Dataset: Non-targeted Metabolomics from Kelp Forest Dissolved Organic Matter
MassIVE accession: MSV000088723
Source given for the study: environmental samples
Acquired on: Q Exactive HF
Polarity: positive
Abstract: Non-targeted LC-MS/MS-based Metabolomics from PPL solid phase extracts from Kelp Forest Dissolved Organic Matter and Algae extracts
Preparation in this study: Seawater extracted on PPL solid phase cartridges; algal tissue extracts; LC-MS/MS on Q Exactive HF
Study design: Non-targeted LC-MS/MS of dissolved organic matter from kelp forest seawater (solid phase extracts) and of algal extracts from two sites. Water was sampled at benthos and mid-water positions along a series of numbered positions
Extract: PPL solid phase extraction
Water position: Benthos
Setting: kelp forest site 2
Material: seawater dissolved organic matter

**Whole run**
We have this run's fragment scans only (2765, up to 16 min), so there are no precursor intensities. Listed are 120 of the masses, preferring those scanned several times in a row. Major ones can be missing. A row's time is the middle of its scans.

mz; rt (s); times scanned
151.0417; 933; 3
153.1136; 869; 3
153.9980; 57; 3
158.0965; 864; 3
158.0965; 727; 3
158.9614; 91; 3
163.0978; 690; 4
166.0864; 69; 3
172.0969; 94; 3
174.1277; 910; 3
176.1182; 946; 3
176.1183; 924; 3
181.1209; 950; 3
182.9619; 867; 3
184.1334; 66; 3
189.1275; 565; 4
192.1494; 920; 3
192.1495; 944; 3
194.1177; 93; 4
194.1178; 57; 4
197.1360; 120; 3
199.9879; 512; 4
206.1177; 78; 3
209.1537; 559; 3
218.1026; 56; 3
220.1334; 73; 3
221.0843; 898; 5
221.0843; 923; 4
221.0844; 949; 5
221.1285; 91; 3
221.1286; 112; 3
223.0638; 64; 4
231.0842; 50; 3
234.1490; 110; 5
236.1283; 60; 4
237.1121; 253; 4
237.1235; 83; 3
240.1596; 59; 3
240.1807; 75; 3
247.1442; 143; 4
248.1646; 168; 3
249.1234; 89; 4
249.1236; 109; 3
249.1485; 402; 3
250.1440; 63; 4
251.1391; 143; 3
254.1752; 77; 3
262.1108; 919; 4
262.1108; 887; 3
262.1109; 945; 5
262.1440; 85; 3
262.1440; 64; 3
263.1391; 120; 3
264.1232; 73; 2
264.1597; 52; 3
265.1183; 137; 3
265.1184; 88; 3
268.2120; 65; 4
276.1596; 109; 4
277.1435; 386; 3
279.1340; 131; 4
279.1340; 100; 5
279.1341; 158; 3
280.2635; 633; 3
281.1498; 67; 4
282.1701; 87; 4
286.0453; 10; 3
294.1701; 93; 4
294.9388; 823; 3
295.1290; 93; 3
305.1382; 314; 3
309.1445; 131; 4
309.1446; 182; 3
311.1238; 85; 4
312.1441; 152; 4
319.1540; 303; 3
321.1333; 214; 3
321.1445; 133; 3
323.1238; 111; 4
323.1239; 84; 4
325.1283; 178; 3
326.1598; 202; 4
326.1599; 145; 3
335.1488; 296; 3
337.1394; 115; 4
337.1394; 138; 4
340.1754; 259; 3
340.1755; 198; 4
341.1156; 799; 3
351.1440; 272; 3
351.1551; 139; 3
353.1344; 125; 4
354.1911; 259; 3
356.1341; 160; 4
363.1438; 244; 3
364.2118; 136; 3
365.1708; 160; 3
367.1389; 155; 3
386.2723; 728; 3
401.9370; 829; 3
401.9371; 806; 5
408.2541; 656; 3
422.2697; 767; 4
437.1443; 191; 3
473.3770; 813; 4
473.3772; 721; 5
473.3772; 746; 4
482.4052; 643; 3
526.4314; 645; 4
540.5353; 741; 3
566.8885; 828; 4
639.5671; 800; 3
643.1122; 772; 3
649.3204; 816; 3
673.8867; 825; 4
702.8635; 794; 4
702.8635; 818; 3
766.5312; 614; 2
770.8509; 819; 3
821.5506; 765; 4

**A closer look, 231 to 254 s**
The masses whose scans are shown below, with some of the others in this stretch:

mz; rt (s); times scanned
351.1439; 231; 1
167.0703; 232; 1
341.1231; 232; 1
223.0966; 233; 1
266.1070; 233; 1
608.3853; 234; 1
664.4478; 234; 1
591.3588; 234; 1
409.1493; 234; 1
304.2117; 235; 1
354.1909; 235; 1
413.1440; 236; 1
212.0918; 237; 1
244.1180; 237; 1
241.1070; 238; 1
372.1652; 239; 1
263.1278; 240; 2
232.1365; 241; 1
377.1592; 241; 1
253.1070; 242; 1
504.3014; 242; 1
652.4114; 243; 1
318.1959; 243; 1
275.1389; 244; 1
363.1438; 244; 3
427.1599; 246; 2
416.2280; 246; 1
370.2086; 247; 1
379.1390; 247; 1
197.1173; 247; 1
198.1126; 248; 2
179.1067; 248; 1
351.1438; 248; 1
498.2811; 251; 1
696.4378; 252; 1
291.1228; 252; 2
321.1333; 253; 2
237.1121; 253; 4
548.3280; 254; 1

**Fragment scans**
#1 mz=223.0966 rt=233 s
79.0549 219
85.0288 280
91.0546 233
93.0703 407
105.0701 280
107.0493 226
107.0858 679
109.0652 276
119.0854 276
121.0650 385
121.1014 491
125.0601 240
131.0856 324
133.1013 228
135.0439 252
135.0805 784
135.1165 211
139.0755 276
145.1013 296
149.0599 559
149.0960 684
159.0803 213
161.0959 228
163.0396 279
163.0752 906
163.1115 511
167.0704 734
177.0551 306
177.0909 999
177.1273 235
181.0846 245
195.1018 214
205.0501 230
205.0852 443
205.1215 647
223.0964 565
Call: Ion formula C12H15O4+; adduct and structure open.
Peak formulas, by exact mass: 223.0964 precursor | 195.1018 C11H15O3+ | 177.0909 C11H13O2+ | 177.0551 C10H9O3+ | 167.0704 C9H11O3+ | 163.0752 C10H11O2+ | 163.0396 C9H7O3+ | 161.0959 C11H13O+ | 159.0803 C11H11O+ | 149.0960 C10H13O+ | 149.0599 C9H9O2+ | 145.1013 C11H13+ | 139.0755 C8H11O2+ | 135.1165 C10H15+ | 135.0805 C9H11O+ | 135.0439 C8H7O2+ | 133.1013 C10H13+ | 131.0856 C10H11+ | 125.0601 C7H9O2+ | 121.1014 C9H13+ | 121.0650 C8H9O+ | 119.0854 C9H11+ | 109.0652 C7H9O+ | 107.0858 C8H11+ | 107.0493 C7H7O+ | 105.0701 C8H9+ | 93.0703 C7H9+ | 91.0546 C7H7+ | 85.0288 C4H5O2+ | 79.0549 C6H7+

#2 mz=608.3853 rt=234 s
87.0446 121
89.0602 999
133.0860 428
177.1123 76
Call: Best structure, with high confidence: HO-PEG13-OH, OCCOCCOCCOCCOCCOCCOCCOCCOCCOCCOCCOCCOCCO (C26H54O14, [M+NH4]+). Class: Organooxygen compounds.
Structure candidates for C26H54O14 [M+NH4]+, most likely first: HO-PEG13-OH, OCCOCCOCCOCCOCCOCCOCCOCCOCCOCCOCCOCCOCCO: 97% | other: 3%
Peak formulas, by exact mass: 177.1123 C8H17O4+ (*CCOCCOCCOCCO) | 133.0860 C6H13O3+ (*CCOCCOCCO) | 89.0602 C4H9O2+ (*CCOCCO) | 87.0446 C4H7O2+

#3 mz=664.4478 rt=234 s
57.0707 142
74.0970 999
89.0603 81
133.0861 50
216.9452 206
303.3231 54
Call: Ion formula probably C30H66NO14+. This spectrum alone may not be enough to confirm it.
Peak formulas, by exact mass: 133.0861 C6H13O3+ | 89.0603 C4H9O2+ | 57.0707 C4H9+

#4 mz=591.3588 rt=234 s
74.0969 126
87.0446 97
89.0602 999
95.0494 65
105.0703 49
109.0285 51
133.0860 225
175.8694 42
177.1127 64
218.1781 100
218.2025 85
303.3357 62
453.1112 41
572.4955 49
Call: Elutes with scan 2, and together they fit one molecule, C26H54O14, as [M+NH4]+ there and [M+H]+ here. Best structure, with high confidence: HO-PEG13-OH, OCCOCCOCCOCCOCCOCCOCCOCCOCCOCCOCCOCCOCCO (C26H54O14, [M+H]+). Class: Organooxygen compounds.
Structure candidates for C26H54O14 [M+H]+, most likely first: HO-PEG13-OH, OCCOCCOCCOCCOCCOCCOCCOCCOCCOCCOCCOCCOCCO: 92% | other: 8%
Peak formulas, by exact mass: 177.1127 C8H17O4+ (*CCOCCOCCOCCO) | 133.0860 C6H13O3+ (*CCOCCOCCO) | 109.0285 C6H5O2+ | 105.0703 C8H9+ | 95.0494 C6H7O+ | 89.0602 C4H9O2+ (*CCOCCO) | 87.0446 C4H7O2+

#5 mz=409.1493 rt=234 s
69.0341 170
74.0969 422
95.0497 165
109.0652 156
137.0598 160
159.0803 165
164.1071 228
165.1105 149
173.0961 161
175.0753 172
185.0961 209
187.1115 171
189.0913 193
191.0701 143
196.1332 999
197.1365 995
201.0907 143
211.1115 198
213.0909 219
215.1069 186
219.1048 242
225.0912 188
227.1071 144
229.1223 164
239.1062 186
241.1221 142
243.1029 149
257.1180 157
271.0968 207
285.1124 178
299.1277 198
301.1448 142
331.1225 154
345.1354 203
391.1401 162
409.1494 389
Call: Ion C20H25O9+, likely [M+H]+ of C20H24O9; structure open.
Peak formulas, by exact mass: 409.1494 precursor | 391.1401 C20H23O8+ | 301.1448 C18H21O4+ | 299.1277 C18H19O4+ | 285.1124 C17H17O4+ | 271.0968 C16H15O4+ | 257.1180 C16H17O3+ | 243.1029 C15H15O3+ | 241.1221 C16H17O2+ | 229.1223 C15H17O2+ | 227.1071 C15H15O2+ | 225.0912 C15H13O2+ | 215.1069 C14H15O2+ | 213.0909 C14H13O2+ | 211.1115 C15H15O+ | 201.0907 C13H13O2+ | 191.0701 C11H11O3+ | 189.0913 C12H13O2+ | 187.1115 C13H15O+ | 185.0961 C13H13O+ | 175.0753 C11H11O2+ | 173.0961 C12H13O+ | 159.0803 C11H11O+ | 137.0598 C8H9O2+ | 109.0652 C7H9O+ | 95.0497 C6H7O+ | 69.0341 C4H5O+

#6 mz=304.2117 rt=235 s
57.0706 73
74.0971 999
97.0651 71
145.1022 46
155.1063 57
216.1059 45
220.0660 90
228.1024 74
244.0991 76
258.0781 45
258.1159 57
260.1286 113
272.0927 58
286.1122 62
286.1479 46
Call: Low-mass fragments fit 97.0651 C6H9O+, 74.0971 C4H12N+. Candidate ion formulas, none certain: C15H30NO5+ 0.14. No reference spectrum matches.

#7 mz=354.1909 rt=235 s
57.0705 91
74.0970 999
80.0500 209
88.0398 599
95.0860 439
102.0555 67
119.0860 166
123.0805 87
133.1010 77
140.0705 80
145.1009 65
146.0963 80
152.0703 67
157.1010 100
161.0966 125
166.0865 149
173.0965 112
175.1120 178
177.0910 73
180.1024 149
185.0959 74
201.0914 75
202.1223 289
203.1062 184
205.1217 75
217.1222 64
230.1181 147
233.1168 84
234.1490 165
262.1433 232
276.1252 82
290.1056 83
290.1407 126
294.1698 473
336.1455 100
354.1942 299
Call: Ion C18H28NO6+, likely [M+H]+ of C18H27NO6; structure open. Class: Carboxylic acids and derivatives.
Peak formulas, by exact mass: 354.1942 precursor | 294.1698 C16H24NO4+ | 234.1490 C14H20NO2+ | 217.1222 C14H17O2+ | 203.1062 C13H15O2+ | 202.1223 C13H16NO+ | 185.0959 C13H13O+ | 180.1024 C10H14NO2+ | 177.0910 C11H13O2+ | 175.1120 C12H15O+ | 173.0965 C12H13O+ | 166.0865 C9H12NO2+ | 161.0966 C11H13O+ | 157.1010 C12H13+ | 152.0703 C8H10NO2+ | 146.0963 C10H12N+ | 145.1009 C11H13+ | 140.0705 C7H10NO2+ | 133.1010 C10H13+ | 123.0805 C8H11O+ | 119.0860 C9H11+ | 102.0555 C4H8NO2+ | 95.0860 C7H11+ | 88.0398 C3H6NO2+ | 80.0500 C5H6N+ | 74.0970 C4H12N+ | 57.0705 C4H9+

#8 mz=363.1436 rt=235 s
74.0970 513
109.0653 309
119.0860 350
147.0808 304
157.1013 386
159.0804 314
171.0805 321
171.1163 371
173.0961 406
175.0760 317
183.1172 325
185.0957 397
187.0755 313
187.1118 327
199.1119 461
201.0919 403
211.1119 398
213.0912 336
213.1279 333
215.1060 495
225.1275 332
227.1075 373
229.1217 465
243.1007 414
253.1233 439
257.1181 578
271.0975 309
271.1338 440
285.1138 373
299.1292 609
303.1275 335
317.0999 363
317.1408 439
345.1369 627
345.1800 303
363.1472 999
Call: Ion C19H23O7+, likely [M+H]+ of C19H22O7; structure open.
Structure candidates for C19H22O7 [M+H]+, most likely first: Nagilactone C, CC(C)c1oc(=O)cc2c1C(O)C1OC(=O)C3(C)C(O)C4OC4C2(C)C13: 14% | other: 86%
Peak formulas, by exact mass: 363.1472 precursor | 299.1292 C18H19O4+ | 285.1138 C17H17O4+ | 271.1338 C17H19O3+ | 271.0975 C16H15O4+ | 257.1181 C16H17O3+ | 253.1233 C17H17O2+ | 227.1075 C15H15O2+ | 225.1275 C16H17O+ | 213.1279 C15H17O+ | 213.0912 C14H13O2+ | 211.1119 C15H15O+ | 201.0919 C13H13O2+ | 199.1119 C14H15O+ | 187.1118 C13H15O+ | 187.0755 C12H11O2+ | 185.0957 C13H13O+ | 183.1172 C14H15+ | 175.0760 C11H11O2+ | 173.0961 C12H13O+ | 171.1163 C13H15+ | 171.0805 C12H11O+ | 159.0804 C11H11O+ | 157.1013 C12H13+ | 147.0808 C10H11O+ | 119.0860 C9H11+ | 109.0653 C7H9O+

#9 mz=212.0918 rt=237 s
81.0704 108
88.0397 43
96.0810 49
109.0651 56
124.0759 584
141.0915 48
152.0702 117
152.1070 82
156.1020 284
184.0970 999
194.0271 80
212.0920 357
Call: Ion formula C10H14NO4+; adduct and structure open.
Peak formulas, by exact mass: 212.0920 precursor | 184.0970 C9H14NO3+ | 156.1020 C8H14NO2+ | 152.0702 C8H10NO2+ | 141.0915 C8H13O2+ | 124.0759 C7H10NO+ | 109.0651 C7H9O+ | 96.0810 C6H10N+ | 88.0397 C3H6NO2+ | 81.0704 C6H9+

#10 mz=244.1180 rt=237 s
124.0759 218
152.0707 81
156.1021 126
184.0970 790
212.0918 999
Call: Ion formula C11H18NO5+; adduct and structure open. Class: Carboxylic acids and derivatives.
Peak formulas, by exact mass: 212.0918 C10H14NO4+ | 184.0970 C9H14NO3+ | 156.1021 C8H14NO2+ | 152.0707 C8H10NO2+ | 124.0759 C7H10NO+

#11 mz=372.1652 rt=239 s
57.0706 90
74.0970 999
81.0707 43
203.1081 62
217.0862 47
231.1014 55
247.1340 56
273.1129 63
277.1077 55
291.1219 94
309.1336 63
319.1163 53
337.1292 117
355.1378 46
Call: Ion formula C17H26NO8+; adduct and structure open.
Peak formulas, by exact mass: 337.1292 C17H21O7+ | 309.1336 C16H21O6+ | 277.1077 C15H17O5+ | 273.1129 C16H17O4+ | 247.1340 C15H19O3+ | 231.1014 C14H15O3+ | 203.1081 C13H15O2+ | 81.0707 C6H9+ | 57.0706 C4H9+

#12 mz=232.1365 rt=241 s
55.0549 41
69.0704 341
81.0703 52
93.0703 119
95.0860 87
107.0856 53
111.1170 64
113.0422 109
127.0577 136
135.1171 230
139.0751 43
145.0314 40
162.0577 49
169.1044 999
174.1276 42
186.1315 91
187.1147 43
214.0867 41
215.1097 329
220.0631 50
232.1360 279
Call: Ion formula C11H22NO2S+; adduct and structure open. Class: Carboxylic acids and derivatives.
Peak formulas, by exact mass: 232.1360 precursor | 215.1097 C11H19O2S+ | 187.1147 C10H19OS+ | 186.1315 C10H20NS+ | 169.1044 C10H17S+ | 145.0314 C6H9O2S+ | 139.0751 C8H11O2+ | 135.1171 C10H15+ | 127.0577 C7H11S+ | 113.0422 C6H9S+ | 111.1170 C8H15+ | 107.0856 C8H11+ | 95.0860 C7H11+ | 93.0703 C7H9+ | 81.0703 C6H9+ | 69.0704 C5H9+ | 55.0549 C4H7+

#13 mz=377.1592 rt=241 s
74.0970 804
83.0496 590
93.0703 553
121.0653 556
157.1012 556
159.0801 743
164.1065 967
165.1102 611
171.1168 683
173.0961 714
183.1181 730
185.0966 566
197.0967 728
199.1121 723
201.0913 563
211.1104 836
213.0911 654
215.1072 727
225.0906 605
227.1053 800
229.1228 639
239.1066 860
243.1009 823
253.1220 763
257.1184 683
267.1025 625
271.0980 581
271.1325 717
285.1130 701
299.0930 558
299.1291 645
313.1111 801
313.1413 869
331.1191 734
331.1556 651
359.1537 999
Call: Ion formula probably C20H25O7+.
Peak formulas, by exact mass: 331.1556 C19H23O5+ | 331.1191 C18H19O6+ | 299.1291 C18H19O4+ | 299.0930 C17H15O5+ | 285.1130 C17H17O4+ | 271.0980 C16H15O4+ | 267.1025 C17H15O3+ | 257.1184 C16H17O3+ | 239.1066 C16H15O2+ | 229.1228 C15H17O2+ | 225.0906 C15H13O2+ | 215.1072 C14H15O2+ | 213.0911 C14H13O2+ | 201.0913 C13H13O2+ | 199.1121 C14H15O+ | 197.0967 C14H13O+ | 185.0966 C13H13O+ | 183.1181 C14H15+ | 173.0961 C12H13O+ | 171.1168 C13H15+ | 159.0801 C11H11O+ | 157.1012 C12H13+ | 121.0653 C8H9O+ | 93.0703 C7H9+ | 83.0496 C5H7O+

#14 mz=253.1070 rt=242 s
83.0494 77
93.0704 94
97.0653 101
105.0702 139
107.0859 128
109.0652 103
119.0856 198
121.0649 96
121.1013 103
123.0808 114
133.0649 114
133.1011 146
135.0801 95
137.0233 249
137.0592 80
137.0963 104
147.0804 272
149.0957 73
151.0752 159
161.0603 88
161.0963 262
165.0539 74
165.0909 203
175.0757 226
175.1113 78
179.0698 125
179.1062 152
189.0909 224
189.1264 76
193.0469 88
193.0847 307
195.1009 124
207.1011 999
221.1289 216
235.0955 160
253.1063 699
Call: Ion C13H17O5+, likely [M+H]+ of C13H16O5; structure open.
Peak formulas, by exact mass: 253.1063 precursor | 207.1011 C12H15O3+ | 189.0909 C12H13O2+ | 179.1062 C11H15O2+ | 179.0698 C10H11O3+ | 175.1113 C12H15O+ | 175.0757 C11H11O2+ | 165.0909 C10H13O2+ | 161.0963 C11H13O+ | 161.0603 C10H9O2+ | 151.0752 C9H11O2+ | 149.0957 C10H13O+ | 147.0804 C10H11O+ | 137.0963 C9H13O+ | 137.0592 C8H9O2+ | 137.0233 C7H5O3+ | 135.0801 C9H11O+ | 133.1011 C10H13+ | 133.0649 C9H9O+ | 123.0808 C8H11O+ | 121.1013 C9H13+ | 121.0649 C8H9O+ | 119.0856 C9H11+ | 109.0652 C7H9O+ | 107.0859 C8H11+ | 105.0702 C8H9+ | 97.0653 C6H9O+ | 93.0704 C7H9+ | 83.0494 C5H7O+

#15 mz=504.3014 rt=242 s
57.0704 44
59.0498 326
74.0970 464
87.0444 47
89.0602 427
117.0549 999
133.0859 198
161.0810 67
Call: Ion formula C21H46NO12+; adduct and structure open. Class: Carboxylic acids and derivatives.
Peak formulas, by exact mass: 161.0810 C7H13O4+ | 133.0859 C6H13O3+ | 117.0549 C5H9O3+ | 89.0602 C4H9O2+ | 87.0444 C4H7O2+ | 59.0498 C3H7O+ | 57.0704 C4H9+

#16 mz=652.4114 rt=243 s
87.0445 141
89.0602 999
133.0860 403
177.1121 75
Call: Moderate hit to HO-PEG14-OH, OCCOCCOCCOCCOCCOCCOCCOCCOCCOCCOCCOCCOCCOCCO; C28H58O15 as [M+NH4]+. The formula is firmer than the structure.
Peak formulas, by exact mass: 177.1121 C8H17O4+ | 133.0860 C6H13O3+ | 89.0602 C4H9O2+ | 87.0445 C4H7O2+

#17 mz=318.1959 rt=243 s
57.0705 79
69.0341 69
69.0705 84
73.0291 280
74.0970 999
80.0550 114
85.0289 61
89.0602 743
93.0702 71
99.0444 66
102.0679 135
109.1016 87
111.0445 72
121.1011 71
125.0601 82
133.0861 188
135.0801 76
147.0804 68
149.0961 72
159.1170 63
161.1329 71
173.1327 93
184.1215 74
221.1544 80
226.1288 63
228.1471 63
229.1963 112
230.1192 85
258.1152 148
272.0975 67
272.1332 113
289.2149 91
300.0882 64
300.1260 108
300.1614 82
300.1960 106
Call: Low-mass fragments fit 173.1327 C13H17+, 161.1329 C12H17+, 159.1170 C12H15+, 125.0601 C7H9O2+, 121.1011 C9H13+, 111.0445 C6H7O2+, 109.1016 C8H13+, 99.0444 C5H7O2+, 93.0702 C7H9+, 89.0602 C4H9O2+, 85.0289 C4H5O2+, 74.0970 C4H12N+, 73.0291 C3H5O2+, 69.0705 C5H9+, 69.0341 C4H5O+. No formula scored well. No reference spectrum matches.

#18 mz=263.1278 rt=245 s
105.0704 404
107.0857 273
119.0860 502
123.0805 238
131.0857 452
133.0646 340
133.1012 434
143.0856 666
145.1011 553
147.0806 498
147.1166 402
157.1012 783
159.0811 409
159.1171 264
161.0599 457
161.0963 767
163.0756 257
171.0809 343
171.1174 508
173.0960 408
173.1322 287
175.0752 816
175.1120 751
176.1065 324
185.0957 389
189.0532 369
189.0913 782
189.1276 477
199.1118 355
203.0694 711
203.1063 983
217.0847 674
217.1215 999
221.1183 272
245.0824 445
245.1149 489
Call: Precursor loses C2H4O2 to 203.1063, CH2O2 + H2O to 199.1118, C2H2O3 to 189.1276, C5H8O4 to 131.0857. Low-mass fragments fit 173.0960 C12H13O+, 171.1174 C13H15+, 161.0963 C11H13O+, 159.1171 C12H15+, 157.1012 C12H13+, 147.0806 C10H11O+, 143.0856 C11H11+, 133.1012 C10H13+, 131.0857 C10H11+, 123.0805 C8H11O+, 119.0860 C9H11+, 107.0857 C8H11+, 105.0704 C8H9+. No formula scored well. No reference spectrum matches.

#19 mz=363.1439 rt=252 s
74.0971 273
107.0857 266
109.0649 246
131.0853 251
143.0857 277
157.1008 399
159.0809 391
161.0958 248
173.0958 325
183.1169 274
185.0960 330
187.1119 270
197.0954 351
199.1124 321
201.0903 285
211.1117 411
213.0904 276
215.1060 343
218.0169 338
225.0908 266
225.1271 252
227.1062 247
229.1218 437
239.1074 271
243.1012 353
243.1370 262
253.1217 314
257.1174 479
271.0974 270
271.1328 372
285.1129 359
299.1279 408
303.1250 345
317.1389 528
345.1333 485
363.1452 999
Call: Ion C19H23O7+, likely [M+H]+ of C19H22O7; structure open.
Structure candidates for C19H22O7 [M+H]+, most likely first: Nagilactone C, CC(C)c1oc(=O)cc2c1C(O)C1OC(=O)C3(C)C(O)C4OC4C2(C)C13: 30% | CC1C(=O)OC2CC34C5OC(=O)C3(OC3OC(=O)C(C)C34C(C)C5C)C21: 14% | COC(=O)CC1OC(=O)C=C2C3(C)CCCC4(C)C(=O)OC(C43)C3OC213: 6% | other: 50%
Peak formulas, by exact mass: 363.1452 precursor | 345.1333 C19H21O6+ | 317.1389 C18H21O5+ | 299.1279 C18H19O4+ | 285.1129 C17H17O4+ | 271.1328 C17H19O3+ | 271.0974 C16H15O4+ | 257.1174 C16H17O3+ | 239.1074 C16H15O2+ | 225.1271 C16H17O+ | 225.0908 C15H13O2+ | 211.1117 C15H15O+ | 199.1124 C14H15O+ | 187.1119 C13H15O+ | 185.0960 C13H13O+ | 183.1169 C14H15+ | 173.0958 C12H13O+ | 161.0958 C11H13O+ | 159.0809 C11H11O+ | 157.1008 C12H13+ | 143.0857 C11H11+ | 131.0853 C10H11+ | 109.0649 C7H9O+ | 107.0857 C8H11+

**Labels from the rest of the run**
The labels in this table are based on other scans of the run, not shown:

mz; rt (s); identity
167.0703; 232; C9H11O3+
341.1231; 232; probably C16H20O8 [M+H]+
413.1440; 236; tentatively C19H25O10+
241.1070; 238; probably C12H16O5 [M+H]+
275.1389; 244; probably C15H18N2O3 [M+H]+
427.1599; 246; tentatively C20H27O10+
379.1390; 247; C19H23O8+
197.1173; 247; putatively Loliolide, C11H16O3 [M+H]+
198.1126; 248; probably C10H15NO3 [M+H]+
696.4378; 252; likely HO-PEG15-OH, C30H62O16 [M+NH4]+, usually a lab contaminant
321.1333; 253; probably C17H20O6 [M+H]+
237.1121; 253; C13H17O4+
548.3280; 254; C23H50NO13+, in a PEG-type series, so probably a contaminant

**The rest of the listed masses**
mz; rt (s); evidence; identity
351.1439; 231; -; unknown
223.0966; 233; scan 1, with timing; probably [M+H-H2O]+ of the molecule that gives 241.1070 (C12H16O5)
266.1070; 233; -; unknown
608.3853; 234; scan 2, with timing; probably [M+NH4]+ of the molecule that gives 591.3588 (HO-PEG13-OH), usually a lab contaminant
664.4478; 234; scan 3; tentatively C30H66NO14+
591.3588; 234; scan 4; HO-PEG13-OH, C26H54O14 [M+H]+, usually a lab contaminant
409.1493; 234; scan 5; probably C20H24O9 [M+H]+
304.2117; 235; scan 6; unknown
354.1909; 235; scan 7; probably C18H27NO6 [M+H]+
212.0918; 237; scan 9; C10H14NO4+
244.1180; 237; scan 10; C11H18NO5+
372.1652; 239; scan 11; C17H26NO8+
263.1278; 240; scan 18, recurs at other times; unknown (perhaps background, or a peak's tail)
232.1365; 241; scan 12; C11H22NO2S+
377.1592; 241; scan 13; tentatively C20H25O7+
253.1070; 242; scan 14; probably C13H16O5 [M+H]+
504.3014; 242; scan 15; C21H46NO12+, in a PEG-type series, so probably a contaminant
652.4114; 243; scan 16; tentatively HO-PEG14-OH or an isomer, C28H58O15 [M+NH4]+, usually a lab contaminant
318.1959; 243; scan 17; unknown
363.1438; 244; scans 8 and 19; probably C19H22O7 [M+H]+
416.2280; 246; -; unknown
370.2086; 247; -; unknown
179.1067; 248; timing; probably [M+H-H2O]+ of the molecule that gives 197.1173 (putatively Loliolide)
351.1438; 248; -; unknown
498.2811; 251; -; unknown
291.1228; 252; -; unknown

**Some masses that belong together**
- At 234 s, 2 masses probably come from one molecule, HO-PEG13-OH (C26H54O14), usually a lab contaminant: 591.3588 [M+H]+ and 608.3853 [M+NH4]+.
- At 238 s, 2 masses probably come from one molecule, C12H16O5: 241.1070 [M+H]+ and 223.0966 [M+H-H2O]+.
- At 247 s, 2 masses probably come from one molecule, putatively Loliolide (C11H16O3): 197.1173 [M+H]+ and 179.1067 [M+H-H2O]+.